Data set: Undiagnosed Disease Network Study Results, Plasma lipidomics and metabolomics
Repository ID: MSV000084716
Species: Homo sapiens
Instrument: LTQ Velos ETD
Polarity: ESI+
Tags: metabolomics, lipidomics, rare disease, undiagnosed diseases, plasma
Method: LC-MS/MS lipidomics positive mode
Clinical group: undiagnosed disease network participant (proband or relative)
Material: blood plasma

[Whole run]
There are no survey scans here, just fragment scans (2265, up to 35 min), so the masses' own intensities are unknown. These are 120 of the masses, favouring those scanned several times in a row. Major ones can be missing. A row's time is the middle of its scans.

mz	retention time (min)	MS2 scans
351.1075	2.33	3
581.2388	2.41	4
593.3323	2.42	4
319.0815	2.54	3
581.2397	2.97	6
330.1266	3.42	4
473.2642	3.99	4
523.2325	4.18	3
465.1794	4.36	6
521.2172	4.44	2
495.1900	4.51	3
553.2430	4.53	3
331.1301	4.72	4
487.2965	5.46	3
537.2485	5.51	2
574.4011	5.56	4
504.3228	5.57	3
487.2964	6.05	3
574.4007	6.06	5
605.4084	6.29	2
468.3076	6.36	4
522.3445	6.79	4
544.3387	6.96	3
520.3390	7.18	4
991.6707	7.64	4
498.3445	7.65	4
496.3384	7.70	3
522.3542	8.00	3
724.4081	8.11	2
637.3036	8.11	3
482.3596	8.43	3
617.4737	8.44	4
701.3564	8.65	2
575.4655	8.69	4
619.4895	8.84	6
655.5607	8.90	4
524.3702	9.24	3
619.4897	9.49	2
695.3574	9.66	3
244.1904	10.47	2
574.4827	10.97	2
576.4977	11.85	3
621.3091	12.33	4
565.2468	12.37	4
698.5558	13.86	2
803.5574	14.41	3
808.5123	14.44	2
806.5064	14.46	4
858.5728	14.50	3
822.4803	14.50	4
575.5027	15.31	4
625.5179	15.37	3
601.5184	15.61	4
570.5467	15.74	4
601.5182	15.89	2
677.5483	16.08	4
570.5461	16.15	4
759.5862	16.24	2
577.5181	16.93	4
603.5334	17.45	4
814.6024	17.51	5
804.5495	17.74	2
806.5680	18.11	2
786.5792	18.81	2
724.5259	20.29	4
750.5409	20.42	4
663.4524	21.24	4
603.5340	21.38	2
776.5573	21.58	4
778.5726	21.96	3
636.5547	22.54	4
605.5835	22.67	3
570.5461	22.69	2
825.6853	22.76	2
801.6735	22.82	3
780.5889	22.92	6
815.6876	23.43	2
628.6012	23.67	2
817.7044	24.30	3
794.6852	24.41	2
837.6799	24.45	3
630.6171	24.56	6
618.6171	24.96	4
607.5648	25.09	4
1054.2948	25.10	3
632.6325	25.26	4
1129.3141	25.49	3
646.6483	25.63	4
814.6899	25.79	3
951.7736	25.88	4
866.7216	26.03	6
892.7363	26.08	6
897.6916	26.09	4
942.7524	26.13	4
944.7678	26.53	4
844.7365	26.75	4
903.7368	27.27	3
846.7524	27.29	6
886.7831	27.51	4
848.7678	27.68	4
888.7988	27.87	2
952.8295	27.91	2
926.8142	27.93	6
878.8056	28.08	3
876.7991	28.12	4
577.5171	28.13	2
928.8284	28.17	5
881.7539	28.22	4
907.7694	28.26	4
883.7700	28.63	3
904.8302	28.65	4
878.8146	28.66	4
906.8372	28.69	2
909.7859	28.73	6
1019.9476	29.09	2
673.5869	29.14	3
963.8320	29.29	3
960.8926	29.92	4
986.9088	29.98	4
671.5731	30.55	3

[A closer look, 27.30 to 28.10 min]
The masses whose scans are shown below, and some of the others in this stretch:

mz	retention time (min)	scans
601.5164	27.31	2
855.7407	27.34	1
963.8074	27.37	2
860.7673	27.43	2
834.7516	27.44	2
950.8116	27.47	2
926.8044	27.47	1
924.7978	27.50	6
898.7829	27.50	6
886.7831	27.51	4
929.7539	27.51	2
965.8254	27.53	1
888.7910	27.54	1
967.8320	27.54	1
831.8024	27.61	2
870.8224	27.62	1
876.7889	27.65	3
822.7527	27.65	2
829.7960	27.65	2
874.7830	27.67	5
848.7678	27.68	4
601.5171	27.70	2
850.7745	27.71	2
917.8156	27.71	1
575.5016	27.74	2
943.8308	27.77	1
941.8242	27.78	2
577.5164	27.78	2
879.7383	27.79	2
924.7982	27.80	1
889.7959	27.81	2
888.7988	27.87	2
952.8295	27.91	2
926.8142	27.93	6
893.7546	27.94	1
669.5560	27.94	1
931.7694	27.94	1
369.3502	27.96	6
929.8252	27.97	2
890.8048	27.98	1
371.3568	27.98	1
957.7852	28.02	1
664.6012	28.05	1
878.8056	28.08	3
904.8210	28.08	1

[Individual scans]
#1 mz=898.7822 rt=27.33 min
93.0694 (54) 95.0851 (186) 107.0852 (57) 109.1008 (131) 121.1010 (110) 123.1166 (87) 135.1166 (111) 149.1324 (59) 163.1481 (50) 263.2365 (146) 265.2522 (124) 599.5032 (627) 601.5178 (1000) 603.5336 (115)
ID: Lipid: TG 54:5 (C57H100O6, [M+NH4]+).
Fragment ions:
  93.0694 C7H9+
  95.0851 C7H11+
  107.0852 C8H11+
  109.1008 C8H13+
  121.1010 C9H13+
  123.1166 C9H15+
  135.1166 C10H15+
  149.1324 C11H17+
  163.1481 C12H19+
  263.2365 C18H31O+
  265.2522 C18H33O+
  599.5032 C39H67O4+
  601.5178 C39H69O4+
  603.5336 C39H71O4+

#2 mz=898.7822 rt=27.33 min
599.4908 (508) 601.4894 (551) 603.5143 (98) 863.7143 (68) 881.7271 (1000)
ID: Best ion formula, uncertain: C57H104NO6+. Much of the strong signal is not assigned to this ion.

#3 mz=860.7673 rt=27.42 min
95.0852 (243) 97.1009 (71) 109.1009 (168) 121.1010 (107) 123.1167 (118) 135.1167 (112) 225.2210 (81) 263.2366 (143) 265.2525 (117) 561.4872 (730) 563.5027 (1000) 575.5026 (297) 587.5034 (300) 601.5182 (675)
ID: triacylglycerol; TG 51:3; C54H98O6; [M+NH4]+.
Fragment ions:
  95.0852 C7H11+
  97.1009 C7H13+
  109.1009 C8H13+
  121.1010 C9H13+
  123.1167 C9H15+
  135.1167 C10H15+
  225.2210 C15H29O+
  263.2366 C18H31O+
  265.2525 C18H33O+
  561.4872 C36H65O4+
  563.5027 C36H67O4+
  575.5026 C37H67O4+
  587.5034 C38H67O4+
  601.5182 C39H69O4+

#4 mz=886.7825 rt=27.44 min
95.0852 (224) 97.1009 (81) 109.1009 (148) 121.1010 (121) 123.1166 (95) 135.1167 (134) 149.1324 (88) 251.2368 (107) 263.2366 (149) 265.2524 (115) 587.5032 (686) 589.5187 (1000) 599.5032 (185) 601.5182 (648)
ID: [M+NH4]+ of TG 53:4, C56H100O6 (rule-based lipid annotation).
Fragment ions:
  95.0852 C7H11+
  97.1009 C7H13+
  109.1009 C8H13+
  121.1010 C9H13+
  123.1166 C9H15+
  135.1167 C10H15+
  149.1324 C11H17+
  251.2368 C17H31O+
  263.2366 C18H31O+
  265.2524 C18H33O+
  587.5032 C38H67O4+
  589.5187 C38H69O4+
  599.5032 C39H67O4+
  601.5182 C39H69O4+

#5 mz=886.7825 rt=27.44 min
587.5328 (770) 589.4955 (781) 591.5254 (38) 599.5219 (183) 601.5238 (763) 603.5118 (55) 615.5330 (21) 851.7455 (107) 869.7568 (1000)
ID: Likely formula C56H100O6 ([M+NH4]+, ion C56H104NO6+).

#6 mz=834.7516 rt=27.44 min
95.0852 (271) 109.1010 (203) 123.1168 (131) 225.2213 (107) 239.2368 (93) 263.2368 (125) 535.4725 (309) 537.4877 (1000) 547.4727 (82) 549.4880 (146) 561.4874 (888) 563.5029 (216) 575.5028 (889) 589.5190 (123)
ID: Level 3: TG 49:2 | C52H96O6 | [M+NH4]+.
Fragment ions:
  95.0852 C7H11+
  109.1010 C8H13+
  123.1168 C9H15+
  225.2213 C15H29O+
  239.2368 C16H31O+
  263.2368 C18H31O+
  535.4725 C34H63O4+
  537.4877 C34H65O4+
  547.4727 C35H63O4+
  549.4880 C35H65O4+
  561.4874 C36H65O4+
  563.5029 C36H67O4+
  575.5028 C37H67O4+
  589.5190 C38H69O4+

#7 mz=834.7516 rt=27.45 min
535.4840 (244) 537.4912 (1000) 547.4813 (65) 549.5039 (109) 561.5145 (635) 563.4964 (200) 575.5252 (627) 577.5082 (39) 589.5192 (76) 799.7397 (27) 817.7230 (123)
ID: Ion formula C52H100NO6+; adduct and structure open.

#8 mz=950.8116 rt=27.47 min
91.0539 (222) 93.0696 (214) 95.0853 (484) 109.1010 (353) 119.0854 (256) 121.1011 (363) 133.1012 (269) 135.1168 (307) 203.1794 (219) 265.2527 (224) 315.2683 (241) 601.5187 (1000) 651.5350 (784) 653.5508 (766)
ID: triacylglycerol; TG 58:7; C61H104O6; [M+NH4]+. Only the total of carbons and double bonds is known.
Fragment ions:
  91.0539 C7H7+
  93.0696 C7H9+
  95.0853 C7H11+
  109.1010 C8H13+
  119.0854 C9H11+
  121.1011 C9H13+
  133.1012 C10H13+
  135.1168 C10H15+
  203.1794 C15H23+
  265.2527 C18H33O+
  315.2683 C22H35O+
  601.5187 C39H69O4+
  651.5350 C43H71O4+
  653.5508 C43H73O4+

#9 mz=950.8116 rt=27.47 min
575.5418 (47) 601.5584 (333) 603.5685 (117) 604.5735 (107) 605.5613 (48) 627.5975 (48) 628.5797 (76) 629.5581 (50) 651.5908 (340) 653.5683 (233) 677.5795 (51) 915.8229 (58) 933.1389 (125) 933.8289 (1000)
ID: Best ion formula, uncertain: C61H108NO6+. A better scan would help confirm this.

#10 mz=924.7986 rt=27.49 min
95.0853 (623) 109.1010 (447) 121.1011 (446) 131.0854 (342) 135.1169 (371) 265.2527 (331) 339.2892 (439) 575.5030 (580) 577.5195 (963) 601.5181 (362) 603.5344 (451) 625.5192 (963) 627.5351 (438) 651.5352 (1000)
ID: Level 3: TG 56:6 | C59H102O6 | [M+NH4]+. Only the total of carbons and double bonds is known.
Fragment ions:
  95.0853 C7H11+
  109.1010 C8H13+
  121.1011 C9H13+
  131.0854 C10H11+
  135.1169 C10H15+
  265.2527 C18H33O+
  339.2892 C21H39O3+
  575.5030 C37H67O4+
  577.5195 C37H69O4+
  601.5181 C39H69O4+
  603.5344 C39H71O4+
  625.5192 C41H69O4+
  627.5351 C41H71O4+
  651.5352 C43H71O4+

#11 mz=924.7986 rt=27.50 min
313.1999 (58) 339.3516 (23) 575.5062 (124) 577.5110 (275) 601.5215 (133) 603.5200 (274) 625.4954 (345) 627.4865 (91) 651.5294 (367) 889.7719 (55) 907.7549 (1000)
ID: Ion formula C59H106NO6+; adduct and structure open. A better scan would help confirm this.

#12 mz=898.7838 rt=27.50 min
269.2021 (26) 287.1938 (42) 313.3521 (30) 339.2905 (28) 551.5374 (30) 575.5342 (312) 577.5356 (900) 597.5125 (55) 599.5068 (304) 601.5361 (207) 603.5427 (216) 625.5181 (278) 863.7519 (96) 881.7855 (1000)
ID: Ion formula C57H104NO6+; adduct and structure open. Confidence 1.00. Class: Glycerolipids.
Fragment ions:
  577.5356 C41H69O+
  625.5181 C41H69O4+
  881.7855 C57H103NO5+•

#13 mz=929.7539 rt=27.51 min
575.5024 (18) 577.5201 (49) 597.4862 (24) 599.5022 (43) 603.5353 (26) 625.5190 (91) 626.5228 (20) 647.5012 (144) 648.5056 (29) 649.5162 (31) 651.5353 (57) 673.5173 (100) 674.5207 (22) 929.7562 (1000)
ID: Comes out with scan 10, and the two masses fit one molecule, C59H102O6, as [M+NH4]+ there and [M+Na]+ here. The ion is then C59H102NaO6+.
Fragment ions:
  577.5201 C37H69O4+
  603.5353 C39H71O4+
  625.5190 C41H69O4+
  651.5353 C43H71O4+
  673.5173 C43H70NaO4+
  929.7562 precursor

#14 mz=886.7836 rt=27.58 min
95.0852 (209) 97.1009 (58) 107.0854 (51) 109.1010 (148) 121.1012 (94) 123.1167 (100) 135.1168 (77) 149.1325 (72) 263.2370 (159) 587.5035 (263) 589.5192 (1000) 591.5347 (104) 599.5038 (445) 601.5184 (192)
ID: triacylglycerol; TG 53:4; C56H100O6; [M+NH4]+. Only the total of carbons and double bonds is known.
Fragment ions:
  95.0852 C7H11+
  97.1009 C7H13+
  107.0854 C8H11+
  109.1010 C8H13+
  121.1012 C9H13+
  123.1167 C9H15+
  135.1168 C10H15+
  149.1325 C11H17+
  263.2370 C18H31O+
  587.5035 C38H67O4+
  589.5192 C38H69O4+
  591.5347 C38H71O4+
  599.5038 C39H67O4+
  601.5184 C39H69O4+

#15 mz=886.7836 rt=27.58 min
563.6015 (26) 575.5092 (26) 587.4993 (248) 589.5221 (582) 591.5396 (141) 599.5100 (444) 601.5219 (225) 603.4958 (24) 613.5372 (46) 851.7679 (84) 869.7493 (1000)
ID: Ion formula C56H104NO6+; adduct and structure open.

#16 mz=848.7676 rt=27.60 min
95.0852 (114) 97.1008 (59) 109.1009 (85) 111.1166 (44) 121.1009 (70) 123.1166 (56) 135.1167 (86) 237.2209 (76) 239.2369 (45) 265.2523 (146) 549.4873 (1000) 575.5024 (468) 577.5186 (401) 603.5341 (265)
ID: triacylglycerol; TG 50:2; C53H98O6; [M+NH4]+. Sum composition; the individual chains are not resolved.
Fragment ions:
  95.0852 C7H11+
  97.1008 C7H13+
  109.1009 C8H13+
  111.1166 C8H15+
  121.1009 C9H13+
  123.1166 C9H15+
  135.1167 C10H15+
  237.2209 C16H29O+
  239.2369 C16H31O+
  265.2523 C18H33O+
  549.4873 C35H65O4+
  575.5024 C37H67O4+
  577.5186 C37H69O4+
  603.5341 C39H71O4+

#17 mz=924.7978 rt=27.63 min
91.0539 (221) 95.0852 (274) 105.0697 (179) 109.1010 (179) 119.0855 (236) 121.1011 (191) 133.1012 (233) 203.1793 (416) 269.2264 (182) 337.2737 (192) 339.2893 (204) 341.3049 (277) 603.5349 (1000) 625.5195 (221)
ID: [M+NH4]+ of TG 56:6, C59H102O6 (rule-based lipid annotation).
Fragment ions:
  91.0539 C7H7+
  95.0852 C7H11+
  105.0697 C8H9+
  109.1010 C8H13+
  119.0855 C9H11+
  121.1011 C9H13+
  133.1012 C10H13+
  203.1793 C15H23+
  269.2264 C20H29+
  337.2737 C21H37O3+
  339.2893 C21H39O3+
  341.3049 C21H41O3+
  603.5349 C39H71O4+
  625.5195 C41H69O4+

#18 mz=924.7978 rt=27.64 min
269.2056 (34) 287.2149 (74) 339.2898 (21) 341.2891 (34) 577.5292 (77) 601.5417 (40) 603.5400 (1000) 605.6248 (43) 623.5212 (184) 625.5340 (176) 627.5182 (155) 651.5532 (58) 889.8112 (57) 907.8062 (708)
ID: Ion formula C59H106NO6+; adduct and structure open. Confidence 1.00. Class: Glycerolipids.
Fragment ions:
  605.6248 C41H81O2+
  623.5212 C38H71O6+
  651.5532 C40H75O6+

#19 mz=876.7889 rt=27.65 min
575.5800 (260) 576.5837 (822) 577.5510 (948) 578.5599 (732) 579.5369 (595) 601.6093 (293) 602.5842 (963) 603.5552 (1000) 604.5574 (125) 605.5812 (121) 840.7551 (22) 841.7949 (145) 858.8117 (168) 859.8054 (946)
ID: Best ion formula, uncertain: C55H104NO6+. The selected precursor is its M+2 isotope peak.

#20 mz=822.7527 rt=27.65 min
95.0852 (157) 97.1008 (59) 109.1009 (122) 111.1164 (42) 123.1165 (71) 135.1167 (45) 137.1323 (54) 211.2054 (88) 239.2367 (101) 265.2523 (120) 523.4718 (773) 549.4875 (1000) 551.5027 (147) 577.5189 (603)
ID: Lipid: TG 48:1 (C51H96O6, [M+NH4]+). Sum composition; the individual chains are not resolved.
Fragment ions:
  95.0852 C7H11+
  97.1008 C7H13+
  109.1009 C8H13+
  111.1164 C8H15+
  123.1165 C9H15+
  135.1167 C10H15+
  137.1323 C10H17+
  211.2054 C14H27O+
  239.2367 C16H31O+
  265.2523 C18H33O+
  523.4718 C33H63O4+
  549.4875 C35H65O4+
  551.5027 C35H67O4+
  577.5189 C37H69O4+

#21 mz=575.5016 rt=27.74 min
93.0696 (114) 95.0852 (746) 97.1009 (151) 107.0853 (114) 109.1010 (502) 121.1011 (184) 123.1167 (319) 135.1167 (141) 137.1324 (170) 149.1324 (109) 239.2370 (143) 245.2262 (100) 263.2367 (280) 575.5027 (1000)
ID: Ion formula C37H67O4+; adduct and structure open. Confidence 0.99. Class: Glycerolipids.
Fragment ions:
  93.0696 C7H9+
  95.0852 C7H11+
  97.1009 C7H13+
  107.0853 C8H11+
  109.1010 C8H13+
  121.1011 C9H13+
  123.1167 C9H15+
  135.1167 C10H15+
  137.1324 C10H17+
  149.1324 C11H17+
  239.2370 C16H31O+
  245.2262 C18H29+
  263.2367 C18H31O+
  575.5027 precursor

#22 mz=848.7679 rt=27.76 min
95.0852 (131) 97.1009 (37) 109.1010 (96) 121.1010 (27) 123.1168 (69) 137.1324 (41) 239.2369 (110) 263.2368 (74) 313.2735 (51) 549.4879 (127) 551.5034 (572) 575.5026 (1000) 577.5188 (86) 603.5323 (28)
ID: Level 3: TG 50:2 | C53H98O6 | [M+NH4]+. Only the total of carbons and double bonds is known.
Fragment ions:
  95.0852 C7H11+
  109.1010 C8H13+
  123.1168 C9H15+
  137.1324 C10H17+
  239.2369 C16H31O+
  263.2368 C18H31O+
  313.2735 C19H37O3+
  549.4879 C35H65O4+
  551.5034 C35H67O4+
  575.5026 C37H67O4+
  577.5188 C37H69O4+

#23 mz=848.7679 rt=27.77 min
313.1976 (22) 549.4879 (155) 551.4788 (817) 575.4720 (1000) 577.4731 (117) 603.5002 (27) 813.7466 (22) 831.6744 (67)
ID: Best ion formula, uncertain: C53H102NO6+. Much of the strong signal is not assigned to this ion.

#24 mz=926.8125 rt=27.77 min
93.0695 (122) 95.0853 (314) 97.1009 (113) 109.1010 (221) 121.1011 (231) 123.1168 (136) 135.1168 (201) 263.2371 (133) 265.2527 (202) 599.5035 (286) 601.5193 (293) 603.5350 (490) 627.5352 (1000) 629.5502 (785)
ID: triacylglycerol; TG 56:5; C59H104O6; [M+NH4]+.
Fragment ions:
  93.0695 C7H9+
  95.0853 C7H11+
  97.1009 C7H13+
  109.1010 C8H13+
  121.1011 C9H13+
  123.1168 C9H15+
  135.1168 C10H15+
  263.2371 C18H31O+
  265.2527 C18H33O+
  599.5035 C39H67O4+
  601.5193 C39H69O4+
  603.5350 C39H71O4+
  627.5352 C41H71O4+
  629.5502 C41H73O4+

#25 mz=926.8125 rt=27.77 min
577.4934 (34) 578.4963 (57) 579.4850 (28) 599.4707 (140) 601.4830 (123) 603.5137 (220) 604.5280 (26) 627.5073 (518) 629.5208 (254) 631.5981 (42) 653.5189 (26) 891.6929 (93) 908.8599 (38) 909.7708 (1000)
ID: Ion formula C59H108NO6+; adduct and structure open. A better scan would help confirm this.

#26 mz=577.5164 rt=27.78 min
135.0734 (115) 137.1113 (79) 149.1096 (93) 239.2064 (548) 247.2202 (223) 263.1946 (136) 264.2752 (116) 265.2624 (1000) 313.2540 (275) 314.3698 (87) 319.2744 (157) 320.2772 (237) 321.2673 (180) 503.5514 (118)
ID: Ion formula C37H69O4+; adduct and structure open. A better scan would help confirm this.

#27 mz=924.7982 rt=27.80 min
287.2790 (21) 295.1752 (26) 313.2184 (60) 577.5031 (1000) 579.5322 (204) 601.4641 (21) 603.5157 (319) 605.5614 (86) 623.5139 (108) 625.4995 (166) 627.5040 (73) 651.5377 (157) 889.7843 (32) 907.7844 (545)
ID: Best ion formula, uncertain: C59H106NO6+.

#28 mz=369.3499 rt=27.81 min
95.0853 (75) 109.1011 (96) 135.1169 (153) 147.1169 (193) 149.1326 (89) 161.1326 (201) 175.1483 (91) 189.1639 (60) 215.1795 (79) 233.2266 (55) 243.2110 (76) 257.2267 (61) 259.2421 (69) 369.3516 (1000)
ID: Ion formula C27H45+; adduct and structure open. Confidence 1.00. Class: Steroids and steroid derivatives.
Fragment ions:
  95.0853 C7H11+
  109.1011 C8H13+
  135.1169 C10H15+
  147.1169 C11H15+
  149.1326 C11H17+
  161.1326 C12H17+
  175.1483 C13H19+
  189.1639 C14H21+
  215.1795 C16H23+
  233.2266 C17H29+
  243.2110 C18H27+
  257.2267 C19H29+
  259.2421 C19H31+
  369.3516 precursor

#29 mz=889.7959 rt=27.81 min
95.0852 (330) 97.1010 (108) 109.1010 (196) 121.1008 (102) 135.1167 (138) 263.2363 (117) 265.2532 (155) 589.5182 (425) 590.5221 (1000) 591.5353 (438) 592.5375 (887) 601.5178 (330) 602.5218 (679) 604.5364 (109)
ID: Best ion formula, uncertain: C55H105N2O6+. Another ion of the same compound would help confirm this. Confidence 0.78.
Fragment ions:
  95.0852 C7H11+
  97.1010 C7H13+
  109.1010 C8H13+
  121.1008 C9H13+
  135.1167 C10H15+
  263.2363 C18H31O+
  265.2532 C18H33O+
  589.5182 C38H69O4+
  591.5353 C38H71O4+
  601.5178 C39H69O4+

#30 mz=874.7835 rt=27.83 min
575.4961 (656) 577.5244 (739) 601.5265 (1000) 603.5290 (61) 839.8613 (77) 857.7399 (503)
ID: Ion formula C55H104NO6+; adduct and structure open.

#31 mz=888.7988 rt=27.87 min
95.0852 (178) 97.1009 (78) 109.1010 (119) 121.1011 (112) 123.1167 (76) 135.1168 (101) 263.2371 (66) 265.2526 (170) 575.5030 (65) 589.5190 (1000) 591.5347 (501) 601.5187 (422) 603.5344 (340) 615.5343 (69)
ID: triacylglycerol; TG 53:3; C56H102O6; [M+NH4]+. Sum composition; the individual chains are not resolved.
Fragment ions:
  95.0852 C7H11+
  97.1009 C7H13+
  109.1010 C8H13+
  121.1011 C9H13+
  123.1167 C9H15+
  135.1168 C10H15+
  263.2371 C18H31O+
  265.2526 C18H33O+
  575.5030 C37H67O4+
  589.5190 C38H69O4+
  591.5347 C38H71O4+
  601.5187 C39H69O4+
  603.5344 C39H71O4+
  615.5343 C40H71O4+

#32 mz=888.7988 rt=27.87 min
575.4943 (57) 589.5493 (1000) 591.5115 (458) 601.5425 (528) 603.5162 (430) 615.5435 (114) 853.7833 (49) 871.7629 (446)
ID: Best ion formula, uncertain: C56H106NO6+.

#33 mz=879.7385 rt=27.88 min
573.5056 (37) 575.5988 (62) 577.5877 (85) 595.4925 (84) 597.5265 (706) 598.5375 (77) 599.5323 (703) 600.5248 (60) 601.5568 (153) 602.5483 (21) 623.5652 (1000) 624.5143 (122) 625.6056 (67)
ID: Ion formula C55H100NaO6+; adduct and structure open. A better scan would help confirm this.

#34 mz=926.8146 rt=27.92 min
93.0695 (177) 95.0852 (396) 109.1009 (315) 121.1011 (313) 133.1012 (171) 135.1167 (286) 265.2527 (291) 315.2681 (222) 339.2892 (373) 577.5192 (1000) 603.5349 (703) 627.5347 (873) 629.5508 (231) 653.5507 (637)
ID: [M+NH4]+ of TG 56:5, C59H104O6 (rule-based lipid annotation).
Fragment ions:
  93.0695 C7H9+
  95.0852 C7H11+
  109.1009 C8H13+
  121.1011 C9H13+
  133.1012 C10H13+
  135.1167 C10H15+
  265.2527 C18H33O+
  315.2681 C22H35O+
  339.2892 C21H39O3+
  577.5192 C37H69O4+
  603.5349 C39H71O4+
  627.5347 C41H71O4+
  629.5508 C41H73O4+
  653.5507 C43H73O4+

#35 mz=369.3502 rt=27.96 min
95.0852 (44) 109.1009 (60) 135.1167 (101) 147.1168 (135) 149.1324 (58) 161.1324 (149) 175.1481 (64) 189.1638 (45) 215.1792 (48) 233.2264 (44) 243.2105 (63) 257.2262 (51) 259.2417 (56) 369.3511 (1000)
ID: Ion formula C27H45+; adduct and structure open. Confidence 1.00. Class: Steroids and steroid derivatives.
Fragment ions:
  95.0852 C7H11+
  109.1009 C8H13+
  135.1167 C10H15+
  147.1168 C11H15+
  149.1324 C11H17+
  161.1324 C12H17+
  175.1481 C13H19+
  189.1638 C14H21+
  215.1792 C16H23+
  233.2264 C17H29+
  243.2105 C18H27+
  257.2262 C19H29+
  259.2417 C19H31+
  369.3511 precursor

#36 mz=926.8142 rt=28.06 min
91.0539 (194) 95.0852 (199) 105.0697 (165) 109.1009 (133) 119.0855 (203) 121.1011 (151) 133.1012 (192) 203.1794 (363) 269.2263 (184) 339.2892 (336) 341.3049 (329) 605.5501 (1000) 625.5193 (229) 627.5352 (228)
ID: [M+NH4]+ of TG 56:5, C59H104O6 (rule-based lipid annotation). Sum composition; the individual chains are not resolved.
Fragment ions:
  91.0539 C7H7+
  95.0852 C7H11+
  105.0697 C8H9+
  109.1009 C8H13+
  119.0855 C9H11+
  121.1011 C9H13+
  133.1012 C10H13+
  203.1794 C15H23+
  269.2263 C20H29+
  339.2892 C21H39O3+
  341.3049 C21H41O3+
  605.5501 C39H73O4+
  625.5193 C41H69O4+
  627.5352 C41H71O4+

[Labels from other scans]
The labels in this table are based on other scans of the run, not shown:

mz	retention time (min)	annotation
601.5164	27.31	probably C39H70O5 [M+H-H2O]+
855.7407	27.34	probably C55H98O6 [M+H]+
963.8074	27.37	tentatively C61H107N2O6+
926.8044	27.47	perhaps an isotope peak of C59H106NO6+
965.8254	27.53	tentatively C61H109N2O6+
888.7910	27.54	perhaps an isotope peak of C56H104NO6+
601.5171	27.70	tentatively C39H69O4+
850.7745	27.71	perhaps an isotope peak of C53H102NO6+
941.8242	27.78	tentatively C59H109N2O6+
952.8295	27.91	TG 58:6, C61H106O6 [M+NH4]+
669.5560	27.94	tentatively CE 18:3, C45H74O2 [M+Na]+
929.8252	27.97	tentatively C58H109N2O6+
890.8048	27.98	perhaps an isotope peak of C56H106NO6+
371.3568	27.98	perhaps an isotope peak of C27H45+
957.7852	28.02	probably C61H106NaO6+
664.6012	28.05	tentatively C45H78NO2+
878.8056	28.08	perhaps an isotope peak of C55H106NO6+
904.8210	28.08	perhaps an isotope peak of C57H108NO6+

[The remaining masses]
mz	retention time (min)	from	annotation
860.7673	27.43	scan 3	TG 51:3, C54H98O6 [M+NH4]+
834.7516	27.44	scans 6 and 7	TG 49:2, C52H96O6 [M+NH4]+
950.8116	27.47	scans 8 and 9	TG 58:7, C61H104O6 [M+NH4]+
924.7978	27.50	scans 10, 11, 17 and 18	TG 56:6, C59H102O6 [M+NH4]+
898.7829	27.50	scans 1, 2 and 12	TG 54:5, C57H100O6 [M+NH4]+
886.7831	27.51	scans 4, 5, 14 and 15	TG 53:4, C56H100O6 [M+NH4]+
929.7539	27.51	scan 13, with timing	probably [M+Na]+ of the molecule that gives 924.7978 (TG 56:6)
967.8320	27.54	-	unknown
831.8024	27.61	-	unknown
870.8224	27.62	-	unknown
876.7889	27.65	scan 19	perhaps an isotope peak of C55H104NO6+
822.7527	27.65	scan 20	TG 48:1, C51H96O6 [M+NH4]+
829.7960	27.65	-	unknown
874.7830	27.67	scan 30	probably C55H104NO6+
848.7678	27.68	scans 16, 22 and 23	TG 50:2, C53H98O6 [M+NH4]+
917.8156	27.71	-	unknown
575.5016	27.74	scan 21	C37H67O4+
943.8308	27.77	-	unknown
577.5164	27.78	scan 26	probably C37H69O4+
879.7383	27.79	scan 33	probably C55H100NaO6+
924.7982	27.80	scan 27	tentatively C59H106NO6+
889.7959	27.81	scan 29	tentatively C55H105N2O6+
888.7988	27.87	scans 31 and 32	TG 53:3, C56H102O6 [M+NH4]+
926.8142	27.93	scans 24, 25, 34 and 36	TG 56:5, C59H104O6 [M+NH4]+
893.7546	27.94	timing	probably [M+Na]+ of the molecule that gives 888.7988 (TG 53:3)
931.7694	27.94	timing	probably [M+Na]+ of the molecule that gives 926.8142 (TG 56:5)
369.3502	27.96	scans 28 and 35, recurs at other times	C27H45+ (perhaps background, or a peak's tail)

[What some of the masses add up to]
- At 27.50 min, 2 masses probably come from one molecule, TG 56:6 (C59H102O6): 924.7978 [M+NH4]+ and 929.7539 [M+Na]+.
- At 27.87 min, 2 masses probably come from one molecule, TG 53:3 (C56H102O6): 888.7988 [M+NH4]+ and 893.7546 [M+Na]+.
- At 27.93 min, 2 masses probably come from one molecule, TG 56:5 (C59H104O6): 926.8142 [M+NH4]+ and 931.7694 [M+Na]+.